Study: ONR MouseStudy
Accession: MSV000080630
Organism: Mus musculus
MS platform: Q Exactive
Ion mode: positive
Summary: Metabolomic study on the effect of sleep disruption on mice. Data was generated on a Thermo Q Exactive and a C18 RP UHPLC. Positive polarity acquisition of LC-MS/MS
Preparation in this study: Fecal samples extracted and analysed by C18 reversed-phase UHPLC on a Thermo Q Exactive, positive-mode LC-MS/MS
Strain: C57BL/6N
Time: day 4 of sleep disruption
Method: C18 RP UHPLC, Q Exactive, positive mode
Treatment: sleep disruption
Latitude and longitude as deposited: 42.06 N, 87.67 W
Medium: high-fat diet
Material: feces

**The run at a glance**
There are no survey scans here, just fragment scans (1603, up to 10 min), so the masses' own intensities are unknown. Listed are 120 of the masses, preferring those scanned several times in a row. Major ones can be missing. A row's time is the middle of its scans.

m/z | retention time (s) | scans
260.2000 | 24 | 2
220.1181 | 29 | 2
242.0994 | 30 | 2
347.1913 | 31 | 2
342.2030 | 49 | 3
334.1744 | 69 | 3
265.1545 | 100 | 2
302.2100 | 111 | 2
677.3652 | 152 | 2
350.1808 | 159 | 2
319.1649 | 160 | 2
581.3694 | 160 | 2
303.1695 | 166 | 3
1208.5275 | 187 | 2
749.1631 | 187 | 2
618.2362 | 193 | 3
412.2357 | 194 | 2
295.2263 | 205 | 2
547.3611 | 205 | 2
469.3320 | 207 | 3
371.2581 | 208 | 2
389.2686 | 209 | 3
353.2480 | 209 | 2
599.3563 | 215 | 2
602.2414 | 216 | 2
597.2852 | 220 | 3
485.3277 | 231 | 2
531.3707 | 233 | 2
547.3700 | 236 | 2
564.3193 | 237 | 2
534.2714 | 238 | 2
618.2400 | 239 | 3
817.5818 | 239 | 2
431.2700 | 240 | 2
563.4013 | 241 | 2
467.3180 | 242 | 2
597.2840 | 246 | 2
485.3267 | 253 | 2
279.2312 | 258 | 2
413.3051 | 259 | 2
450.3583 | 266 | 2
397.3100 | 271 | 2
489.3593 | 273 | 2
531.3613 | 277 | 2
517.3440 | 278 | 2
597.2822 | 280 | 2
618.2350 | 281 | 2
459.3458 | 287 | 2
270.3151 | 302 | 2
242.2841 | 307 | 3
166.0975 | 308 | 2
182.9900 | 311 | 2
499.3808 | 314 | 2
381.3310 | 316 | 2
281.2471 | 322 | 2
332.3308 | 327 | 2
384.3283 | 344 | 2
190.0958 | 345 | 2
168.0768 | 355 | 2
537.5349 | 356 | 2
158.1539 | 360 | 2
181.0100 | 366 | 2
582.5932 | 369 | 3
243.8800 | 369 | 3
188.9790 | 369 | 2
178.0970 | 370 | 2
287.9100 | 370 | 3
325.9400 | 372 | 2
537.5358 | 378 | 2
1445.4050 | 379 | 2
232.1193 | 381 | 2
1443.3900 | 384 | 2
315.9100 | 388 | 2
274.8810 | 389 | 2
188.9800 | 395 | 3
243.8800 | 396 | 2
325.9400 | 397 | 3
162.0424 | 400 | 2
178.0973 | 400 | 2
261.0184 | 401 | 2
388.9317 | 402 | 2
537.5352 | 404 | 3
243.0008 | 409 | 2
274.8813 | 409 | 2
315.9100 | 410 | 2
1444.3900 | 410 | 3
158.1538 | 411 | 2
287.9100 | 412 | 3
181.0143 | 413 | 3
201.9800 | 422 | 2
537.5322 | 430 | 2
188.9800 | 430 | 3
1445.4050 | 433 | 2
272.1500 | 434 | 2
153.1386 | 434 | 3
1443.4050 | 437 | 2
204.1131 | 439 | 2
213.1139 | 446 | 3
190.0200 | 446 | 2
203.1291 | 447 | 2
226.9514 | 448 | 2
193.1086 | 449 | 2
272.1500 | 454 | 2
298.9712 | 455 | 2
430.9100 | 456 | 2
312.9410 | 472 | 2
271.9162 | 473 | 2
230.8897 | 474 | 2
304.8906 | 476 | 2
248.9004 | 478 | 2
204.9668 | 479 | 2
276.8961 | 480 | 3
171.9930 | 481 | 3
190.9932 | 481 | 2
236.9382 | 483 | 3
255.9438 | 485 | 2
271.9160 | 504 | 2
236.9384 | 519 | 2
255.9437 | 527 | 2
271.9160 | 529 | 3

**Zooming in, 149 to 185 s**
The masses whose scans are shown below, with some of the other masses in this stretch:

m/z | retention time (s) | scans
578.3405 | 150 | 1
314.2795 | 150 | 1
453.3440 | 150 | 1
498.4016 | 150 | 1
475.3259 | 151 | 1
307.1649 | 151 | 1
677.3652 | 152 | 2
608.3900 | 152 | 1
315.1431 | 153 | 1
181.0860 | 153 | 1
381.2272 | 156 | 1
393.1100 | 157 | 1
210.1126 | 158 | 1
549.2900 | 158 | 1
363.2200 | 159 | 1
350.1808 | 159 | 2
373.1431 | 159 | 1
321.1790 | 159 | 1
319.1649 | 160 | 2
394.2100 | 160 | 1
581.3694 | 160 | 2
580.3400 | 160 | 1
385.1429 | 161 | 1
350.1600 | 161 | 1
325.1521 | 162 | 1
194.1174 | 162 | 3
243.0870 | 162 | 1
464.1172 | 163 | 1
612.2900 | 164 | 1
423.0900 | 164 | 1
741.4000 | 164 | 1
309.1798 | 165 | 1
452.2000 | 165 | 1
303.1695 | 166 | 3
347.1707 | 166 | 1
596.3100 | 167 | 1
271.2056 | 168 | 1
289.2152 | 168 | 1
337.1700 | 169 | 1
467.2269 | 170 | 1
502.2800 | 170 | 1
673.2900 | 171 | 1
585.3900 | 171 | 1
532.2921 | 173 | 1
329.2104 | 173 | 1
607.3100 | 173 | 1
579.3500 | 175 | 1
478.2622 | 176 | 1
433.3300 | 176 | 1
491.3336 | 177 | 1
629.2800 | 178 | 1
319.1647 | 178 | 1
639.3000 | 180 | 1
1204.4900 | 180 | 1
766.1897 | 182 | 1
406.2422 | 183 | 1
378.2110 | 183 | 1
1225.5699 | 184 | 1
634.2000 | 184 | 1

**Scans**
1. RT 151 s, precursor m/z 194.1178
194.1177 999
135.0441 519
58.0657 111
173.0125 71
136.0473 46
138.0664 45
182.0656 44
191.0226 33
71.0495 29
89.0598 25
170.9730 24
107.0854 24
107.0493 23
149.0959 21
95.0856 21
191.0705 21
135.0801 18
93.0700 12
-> Likely formula C11H15NO2 ([M+H]+, ion C11H16NO2+). Confidence 0.87.
Peak assignments:
  m/z 194.1177 C11H16NO2+ (precursor)
  m/z 149.0959 C10H13O+ loss of CH3NO
  m/z 135.0441 C8H7O2+ loss of C3H9N
  m/z 107.0854 C8H11+ loss of C3H5NO2
  m/z 107.0493 C7H7O+ loss of C4H9NO
  m/z 95.0856 C7H11+ loss of C4H5NO2
  m/z 71.0495 C4H7O+
  m/z 58.0657 C3H8N+

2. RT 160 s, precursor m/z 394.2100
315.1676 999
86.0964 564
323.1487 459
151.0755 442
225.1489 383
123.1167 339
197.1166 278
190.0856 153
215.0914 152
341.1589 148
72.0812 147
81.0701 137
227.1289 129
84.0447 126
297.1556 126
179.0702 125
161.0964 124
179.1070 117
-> Low-mass fragments fit 123.1167 C9H15+, 86.0964 C5H12N+, 84.0447 C4H6NO+, 81.0701 C6H9+, 72.0812 C4H10N+. Commonly read as 86.0964 (leucine or isoleucine immonium), though other structures fit. No confident formula. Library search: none.

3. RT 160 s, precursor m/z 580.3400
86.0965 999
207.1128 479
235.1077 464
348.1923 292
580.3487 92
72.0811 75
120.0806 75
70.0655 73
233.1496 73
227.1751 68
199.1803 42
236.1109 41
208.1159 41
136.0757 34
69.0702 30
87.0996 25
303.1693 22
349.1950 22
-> Low-mass fragments fit 120.0806 C8H10N+, 86.0965 C5H12N+, 72.0811 C4H10N+, 70.0655 C4H8N+. Commonly read as 86.0965 (leucine or isoleucine immonium), though other structures fit. No confident formula. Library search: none.

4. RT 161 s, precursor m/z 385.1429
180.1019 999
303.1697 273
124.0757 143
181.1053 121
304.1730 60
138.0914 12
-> Ranked ion formulas (unconfirmed): C17H25N2O6S+ 0.32. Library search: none.

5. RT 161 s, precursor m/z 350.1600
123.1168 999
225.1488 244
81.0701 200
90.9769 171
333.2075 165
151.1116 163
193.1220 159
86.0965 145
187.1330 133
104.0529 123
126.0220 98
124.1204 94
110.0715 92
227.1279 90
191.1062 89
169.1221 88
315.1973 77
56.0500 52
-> Tentative composition C18H24NO6+. Confidence 0.56.
Chance of each structure for C18H23NO6 [M+H]+:
  0.15 C=CCC(C)(C(=O)OC)C(OC(=O)c1ccc([N+](=O)[O-])cc1)C(C)C
  0.85 other
Peak assignments:
  m/z 227.1279 C12H19O4+
  m/z 225.1488 C13H21O3+
  m/z 193.1220 C12H17O2+
  m/z 191.1062 C12H15O2+
  m/z 187.1330 C10H19O3+
  m/z 169.1221 C10H17O2+
  m/z 151.1116 C10H15O+
  m/z 123.1168 C9H15+
  m/z 86.0965 C5H12N+
  m/z 81.0701 C6H9+
  m/z 56.0500 C3H6N+

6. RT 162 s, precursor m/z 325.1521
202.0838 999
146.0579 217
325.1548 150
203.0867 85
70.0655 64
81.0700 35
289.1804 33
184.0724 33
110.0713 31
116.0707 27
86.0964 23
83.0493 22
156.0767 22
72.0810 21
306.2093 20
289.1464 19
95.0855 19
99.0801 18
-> Tentative composition C17H22N2NaO3+. A better scan would help confirm this. Confidence 0.73.
Peak assignments:
  m/z 325.1548 C17H22N2NaO3+ (precursor)
  m/z 202.0838 C10H13NNaO2+
  m/z 146.0579 C7H9NNaO+
  m/z 70.0655 C4H8N+

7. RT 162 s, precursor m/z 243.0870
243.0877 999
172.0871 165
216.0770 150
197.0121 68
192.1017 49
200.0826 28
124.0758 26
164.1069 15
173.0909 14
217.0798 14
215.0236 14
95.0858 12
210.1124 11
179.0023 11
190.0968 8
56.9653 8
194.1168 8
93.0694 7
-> [M+H]+ of C12H10N4O2, probably lumichrome, Cc1cc2nc3[nH]c(=O)[nH]c(=O)c3nc2cc1C. Confidence 0.76. Class: Pteridines and derivatives.
Chance of each structure for C12H10N4O2 [M+H]+:
  0.76 lumichrome, Cc1cc2nc3[nH]c(=O)[nH]c(=O)c3nc2cc1C
  0.04 6,9-dimethyl-1H-benzo[g]pteridine-2,4-dione, Cc1ccc(C)c2nc3c(=O)[nH]c(=O)[nH]c3nc12
  0.04 1,8-dimethylbenzo[g]pteridine-2,4-dione, Cc1ccc2nc3c(=O)[nH]c(=O)n(C)c3nc2c1
  0.03 Cc1cc(C)c2nc3c(=O)[nH][nH]c(=O)c3nc2c1
  0.13 other
Peak assignments:
  m/z 243.0877 C12H11N4O2+ (precursor)
  m/z 216.0770 C11H10N3O2+ loss of HCN
  m/z 200.0826 C11H10N3O+ loss of HNCO
  m/z 172.0871 C10H10N3+ loss of C2HNO2

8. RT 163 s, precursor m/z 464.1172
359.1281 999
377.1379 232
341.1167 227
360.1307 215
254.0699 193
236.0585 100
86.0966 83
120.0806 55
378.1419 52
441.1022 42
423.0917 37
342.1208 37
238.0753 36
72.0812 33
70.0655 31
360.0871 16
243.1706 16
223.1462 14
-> Low-mass fragments fit 120.0806 C8H10N+, 86.0966 C5H12N+. No confident formula. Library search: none.

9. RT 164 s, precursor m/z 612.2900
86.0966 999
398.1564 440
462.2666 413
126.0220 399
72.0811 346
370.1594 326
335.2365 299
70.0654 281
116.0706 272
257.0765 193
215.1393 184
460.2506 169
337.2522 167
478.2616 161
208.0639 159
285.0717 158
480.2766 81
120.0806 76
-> Low-mass fragments fit 120.0806 C8H10N+, 116.0706 C5H10NO2+, 86.0966 C5H12N+, 72.0811 C4H10N+, 70.0654 C4H8N+. Commonly read as 86.0966 (leucine or isoleucine immonium), 70.0654 (proline immonium), though other structures fit. No confident formula. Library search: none.

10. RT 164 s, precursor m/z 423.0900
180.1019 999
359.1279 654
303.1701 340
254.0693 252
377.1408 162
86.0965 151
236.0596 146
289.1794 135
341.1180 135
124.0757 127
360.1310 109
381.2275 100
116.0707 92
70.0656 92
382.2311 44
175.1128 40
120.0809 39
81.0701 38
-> Reads as metal adduct ion. Confidence 0.50.

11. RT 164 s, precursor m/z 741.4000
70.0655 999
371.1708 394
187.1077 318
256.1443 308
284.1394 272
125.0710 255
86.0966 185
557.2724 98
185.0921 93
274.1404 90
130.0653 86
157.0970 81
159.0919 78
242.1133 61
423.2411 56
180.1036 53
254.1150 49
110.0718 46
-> Low-mass fragments fit 159.0919 C10H11N2+, 130.0653 C9H8N+, 86.0966 C5H12N+, 70.0655 C4H8N+. Commonly read as 86.0966 (leucine or isoleucine immonium), 70.0655 (proline immonium), though other structures fit. No confident formula. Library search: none.

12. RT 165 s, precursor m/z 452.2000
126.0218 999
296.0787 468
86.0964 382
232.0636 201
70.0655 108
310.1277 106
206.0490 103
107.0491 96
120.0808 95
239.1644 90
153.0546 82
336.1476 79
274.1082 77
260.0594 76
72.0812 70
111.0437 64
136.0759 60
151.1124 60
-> Low-mass fragments fit 151.1124 C10H15O+, 120.0808 C8H10N+, 86.0964 C5H12N+, 72.0812 C4H10N+, 70.0655 C4H8N+. Commonly read as 86.0964 (leucine or isoleucine immonium), though other structures fit. No confident formula. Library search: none.

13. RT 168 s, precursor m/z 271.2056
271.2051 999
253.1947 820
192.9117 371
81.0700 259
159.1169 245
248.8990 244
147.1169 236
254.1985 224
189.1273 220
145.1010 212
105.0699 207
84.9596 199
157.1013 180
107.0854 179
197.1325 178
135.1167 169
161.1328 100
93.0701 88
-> Losses from the precursor: H2O to 253.1947. Low-mass fragments fit 161.1328 C12H17+, 159.1169 C12H15+, 157.1013 C12H13+, 147.1169 C11H15+, 145.1010 C11H13+, 135.1167 C10H15+, 107.0854 C8H11+, 105.0699 C8H9+, 93.0701 C7H9+, 81.0700 C6H9+. No confident formula. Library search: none.

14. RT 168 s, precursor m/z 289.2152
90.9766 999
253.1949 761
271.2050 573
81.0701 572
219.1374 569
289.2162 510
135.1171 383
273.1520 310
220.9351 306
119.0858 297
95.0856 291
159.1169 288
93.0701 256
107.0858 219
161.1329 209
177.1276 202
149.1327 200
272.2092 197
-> Ion formula C19H29O2+; adduct and structure open. Another ion of the same compound would help confirm this. Confidence 0.95.
Peak assignments:
  m/z 289.2162 C19H29O2+ (precursor)
  m/z 271.2050 C19H27O+ loss of H2O
  m/z 253.1949 C19H25+ loss of 2 H2O
  m/z 219.1374 C14H19O2+ loss of C5H10
  m/z 177.1276 C12H17O+
  m/z 161.1329 C12H17+
  m/z 159.1169 C12H15+
  m/z 149.1327 C11H17+
  m/z 135.1171 C10H15+
  m/z 119.0858 C9H11+
  m/z 107.0858 C8H11+
  m/z 95.0856 C7H11+
  m/z 93.0701 C7H9+
  m/z 81.0701 C6H9+

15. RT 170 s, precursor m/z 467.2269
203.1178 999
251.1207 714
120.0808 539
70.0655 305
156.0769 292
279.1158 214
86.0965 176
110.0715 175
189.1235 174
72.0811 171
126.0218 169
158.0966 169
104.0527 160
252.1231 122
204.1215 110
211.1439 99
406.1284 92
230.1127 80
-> Low-mass fragments fit 158.0966 C11H12N+, 120.0808 C8H10N+, 86.0965 C5H12N+, 72.0811 C4H10N+, 70.0655 C4H8N+. Commonly read as 120.0808 (phenylalanine immonium), 86.0965 (leucine or isoleucine immonium), 70.0655 (proline immonium), though other structures fit. No confident formula. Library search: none.

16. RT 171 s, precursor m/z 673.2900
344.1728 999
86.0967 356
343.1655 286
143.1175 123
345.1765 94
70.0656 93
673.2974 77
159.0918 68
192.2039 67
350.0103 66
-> Low-mass fragments fit 159.0918 C10H11N2+, 86.0967 C5H12N+, 70.0656 C4H8N+. Commonly read as 86.0967 (leucine or isoleucine immonium), though other structures fit. No confident formula. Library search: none.

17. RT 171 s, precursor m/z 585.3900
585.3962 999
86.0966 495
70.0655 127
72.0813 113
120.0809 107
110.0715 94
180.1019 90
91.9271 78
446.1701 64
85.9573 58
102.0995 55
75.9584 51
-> Low-mass fragments fit 120.0809 C8H10N+, 86.0966 C5H12N+, 72.0813 C4H10N+, 70.0655 C4H8N+. Commonly read as 120.0809 (phenylalanine immonium), 86.0966 (leucine or isoleucine immonium), 70.0655 (proline immonium), though other structures fit. No confident formula. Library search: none.

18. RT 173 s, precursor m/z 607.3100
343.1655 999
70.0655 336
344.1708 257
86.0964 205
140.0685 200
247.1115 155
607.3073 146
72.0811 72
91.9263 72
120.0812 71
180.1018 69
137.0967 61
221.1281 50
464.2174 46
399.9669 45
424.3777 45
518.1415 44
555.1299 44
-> Likely formula C33H42N4O7 ([M+H]+, ion C33H43N4O7+). A better scan would help confirm this. Confidence 0.86.
Peak assignments:
  m/z 607.3073 C33H43N4O7+ (precursor)
  m/z 464.2174 C26H30N3O5+
  m/z 343.1655 C19H23N2O4+
  m/z 247.1115 C18H15O+
  m/z 221.1281 C12H17N2O2+
  m/z 180.1018 C10H14NO2+
  m/z 140.0685 C5H8N4O+•
  m/z 137.0967 C9H13O+
  m/z 120.0812 C8H10N+
  m/z 86.0964 C5H12N+
  m/z 72.0811 C4H10N+
  m/z 70.0655 C4H8N+

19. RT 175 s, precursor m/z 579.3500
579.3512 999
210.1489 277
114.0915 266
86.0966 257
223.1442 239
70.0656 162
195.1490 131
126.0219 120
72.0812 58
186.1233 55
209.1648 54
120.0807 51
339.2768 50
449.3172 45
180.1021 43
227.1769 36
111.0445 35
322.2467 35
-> Low-mass fragments fit 120.0807 C8H10N+, 111.0445 C6H7O2+, 86.0966 C5H12N+, 72.0812 C4H10N+, 70.0656 C4H8N+. Commonly read as 120.0807 (phenylalanine immonium), 86.0966 (leucine or isoleucine immonium), 70.0656 (proline immonium), though other structures fit. No confident formula. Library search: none.

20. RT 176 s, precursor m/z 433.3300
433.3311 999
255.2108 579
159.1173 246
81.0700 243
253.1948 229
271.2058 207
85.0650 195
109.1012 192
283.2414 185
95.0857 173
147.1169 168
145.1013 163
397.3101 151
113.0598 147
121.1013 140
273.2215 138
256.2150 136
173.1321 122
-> Losses from the precursor: 2 H2O to 397.3101. Low-mass fragments fit 173.1321 C13H17+, 159.1173 C12H15+, 147.1169 C11H15+, 145.1013 C11H13+, 121.1013 C9H13+, 109.1012 C8H13+, 95.0857 C7H11+, 81.0700 C6H9+. No confident formula. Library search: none.

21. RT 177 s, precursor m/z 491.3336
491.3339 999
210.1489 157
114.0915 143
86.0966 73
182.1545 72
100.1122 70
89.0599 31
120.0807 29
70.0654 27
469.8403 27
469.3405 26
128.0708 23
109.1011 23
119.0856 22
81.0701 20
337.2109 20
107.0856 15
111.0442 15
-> Tentative composition C28H47N2O3S+. A better scan would help confirm this. Confidence 0.65.
Chance of each structure for C28H46N2O3S [M+H]+:
  0.30 CC1=C2CC3C(CCC4CC(NS(C)(=O)=O)CCC43C)C2CCC12OC1CC(C)CNC1C2C
  0.70 other
Peak assignments:
  m/z 491.3339 C28H47N2O3S+ (precursor)
  m/z 210.1489 C12H20NO2+
  m/z 182.1545 C11H20NO+
  m/z 128.0708 C6H10NO2+
  m/z 120.0807 C8H10N+
  m/z 119.0856 C9H11+
  m/z 114.0915 C6H12NO+
  m/z 111.0442 C6H7O2+
  m/z 109.1011 C8H13+
  m/z 107.0856 C8H11+
  m/z 100.1122 C6H14N+
  m/z 86.0966 C5H12N+
  m/z 81.0701 C6H9+
  m/z 70.0654 C4H8N+

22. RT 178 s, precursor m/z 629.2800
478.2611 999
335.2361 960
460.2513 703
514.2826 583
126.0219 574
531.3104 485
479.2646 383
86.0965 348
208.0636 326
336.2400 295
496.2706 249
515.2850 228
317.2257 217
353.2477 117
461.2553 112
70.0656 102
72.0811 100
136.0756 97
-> Tentative composition C26H49N2O11S2+. Confidence 0.62.
Peak assignments:
  m/z 531.3104 C26H47N2O7S+ loss of H2O4S
  m/z 460.2513 C22H38NO9+
  m/z 208.0636 C7H14NO4S+
  m/z 136.0756 C8H10NO+
  m/z 126.0219 C2H8NO3S+
  m/z 86.0965 C5H12N+
  m/z 72.0811 C4H10N+
  m/z 70.0656 C4H8N+

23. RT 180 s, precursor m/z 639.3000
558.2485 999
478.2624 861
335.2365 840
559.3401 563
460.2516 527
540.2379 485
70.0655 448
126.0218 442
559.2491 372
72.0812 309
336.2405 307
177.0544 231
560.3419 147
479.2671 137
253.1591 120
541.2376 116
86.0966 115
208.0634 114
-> Low-mass fragments fit 86.0966 C5H12N+, 72.0812 C4H10N+, 70.0655 C4H8N+. Commonly read as 70.0655 (proline immonium), though other structures fit. No confident formula. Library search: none.

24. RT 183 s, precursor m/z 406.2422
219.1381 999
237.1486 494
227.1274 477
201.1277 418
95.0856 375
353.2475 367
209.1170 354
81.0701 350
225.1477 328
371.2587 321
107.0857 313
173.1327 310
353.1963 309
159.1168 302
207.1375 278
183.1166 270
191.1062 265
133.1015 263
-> Low-mass fragments fit 173.1327 C13H17+, 159.1168 C12H15+, 133.1015 C10H13+, 107.0857 C8H11+, 95.0856 C7H11+, 81.0701 C6H9+. Ranked ion formulas (unconfirmed): C19H36NO8+ 0.37. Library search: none.

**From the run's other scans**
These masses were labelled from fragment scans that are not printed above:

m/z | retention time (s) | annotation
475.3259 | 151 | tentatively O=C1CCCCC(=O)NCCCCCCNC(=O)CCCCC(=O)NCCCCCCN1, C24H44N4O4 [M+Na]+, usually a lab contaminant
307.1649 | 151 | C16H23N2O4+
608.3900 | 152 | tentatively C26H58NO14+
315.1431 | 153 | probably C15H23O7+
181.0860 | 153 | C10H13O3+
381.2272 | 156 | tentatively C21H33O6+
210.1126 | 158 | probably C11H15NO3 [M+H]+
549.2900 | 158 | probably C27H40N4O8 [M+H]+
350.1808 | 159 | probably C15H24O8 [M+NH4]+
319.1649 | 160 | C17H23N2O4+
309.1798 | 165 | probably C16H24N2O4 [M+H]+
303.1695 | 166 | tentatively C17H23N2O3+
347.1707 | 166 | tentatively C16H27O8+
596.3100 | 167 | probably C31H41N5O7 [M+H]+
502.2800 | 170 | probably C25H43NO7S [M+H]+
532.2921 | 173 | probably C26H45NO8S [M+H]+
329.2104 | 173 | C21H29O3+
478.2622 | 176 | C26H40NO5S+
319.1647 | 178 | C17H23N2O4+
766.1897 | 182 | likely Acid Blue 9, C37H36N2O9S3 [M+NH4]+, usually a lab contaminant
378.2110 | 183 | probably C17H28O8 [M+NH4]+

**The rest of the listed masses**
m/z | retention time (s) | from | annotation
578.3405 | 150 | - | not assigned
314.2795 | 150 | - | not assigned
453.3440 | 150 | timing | probably [M+H]+ of the molecule that gives 475.3259 (tentatively O=C1CCCCC(=O)NCCCCCCNC(=O)CCCCC(=O)NCCCCCCN1), usually a lab contaminant
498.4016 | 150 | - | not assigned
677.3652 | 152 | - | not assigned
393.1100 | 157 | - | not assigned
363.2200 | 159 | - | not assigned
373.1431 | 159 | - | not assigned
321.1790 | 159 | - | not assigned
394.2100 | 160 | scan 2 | not assigned
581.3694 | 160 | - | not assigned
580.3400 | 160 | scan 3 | not assigned
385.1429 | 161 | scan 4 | not assigned
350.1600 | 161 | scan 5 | tentatively C18H24NO6+
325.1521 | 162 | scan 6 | tentatively C17H22N2NaO3+
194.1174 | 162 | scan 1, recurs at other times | probably C11H15NO2 [M+H]+ (perhaps background, or a peak's tail)
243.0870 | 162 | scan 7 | likely lumichrome, C12H10N4O2 [M+H]+
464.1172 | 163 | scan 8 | not assigned
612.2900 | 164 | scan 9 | not assigned
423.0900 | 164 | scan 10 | probably a metal adduct ion
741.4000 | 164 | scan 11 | not assigned
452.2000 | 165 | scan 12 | not assigned
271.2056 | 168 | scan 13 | not assigned
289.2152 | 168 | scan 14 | probably C19H29O2+
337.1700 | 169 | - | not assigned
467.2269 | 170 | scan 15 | not assigned
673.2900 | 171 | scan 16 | not assigned
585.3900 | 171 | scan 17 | not assigned
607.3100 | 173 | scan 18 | probably C33H42N4O7 [M+H]+
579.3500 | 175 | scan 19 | not assigned
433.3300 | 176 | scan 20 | not assigned
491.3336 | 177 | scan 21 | tentatively C28H47N2O3S+
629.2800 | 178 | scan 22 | tentatively C26H49N2O11S2+
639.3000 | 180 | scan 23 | not assigned
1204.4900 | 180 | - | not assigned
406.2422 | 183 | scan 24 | not assigned
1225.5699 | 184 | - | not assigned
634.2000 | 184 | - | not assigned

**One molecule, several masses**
- At 151 s, 2 masses probably come from one molecule, tentatively O=C1CCCCC(=O)NCCCCCCNC(=O)CCCCC(=O)NCCCCCCN1 (C24H44N4O4), usually a lab contaminant: 475.3259 [M+Na]+ and 453.3440 [M+H]+.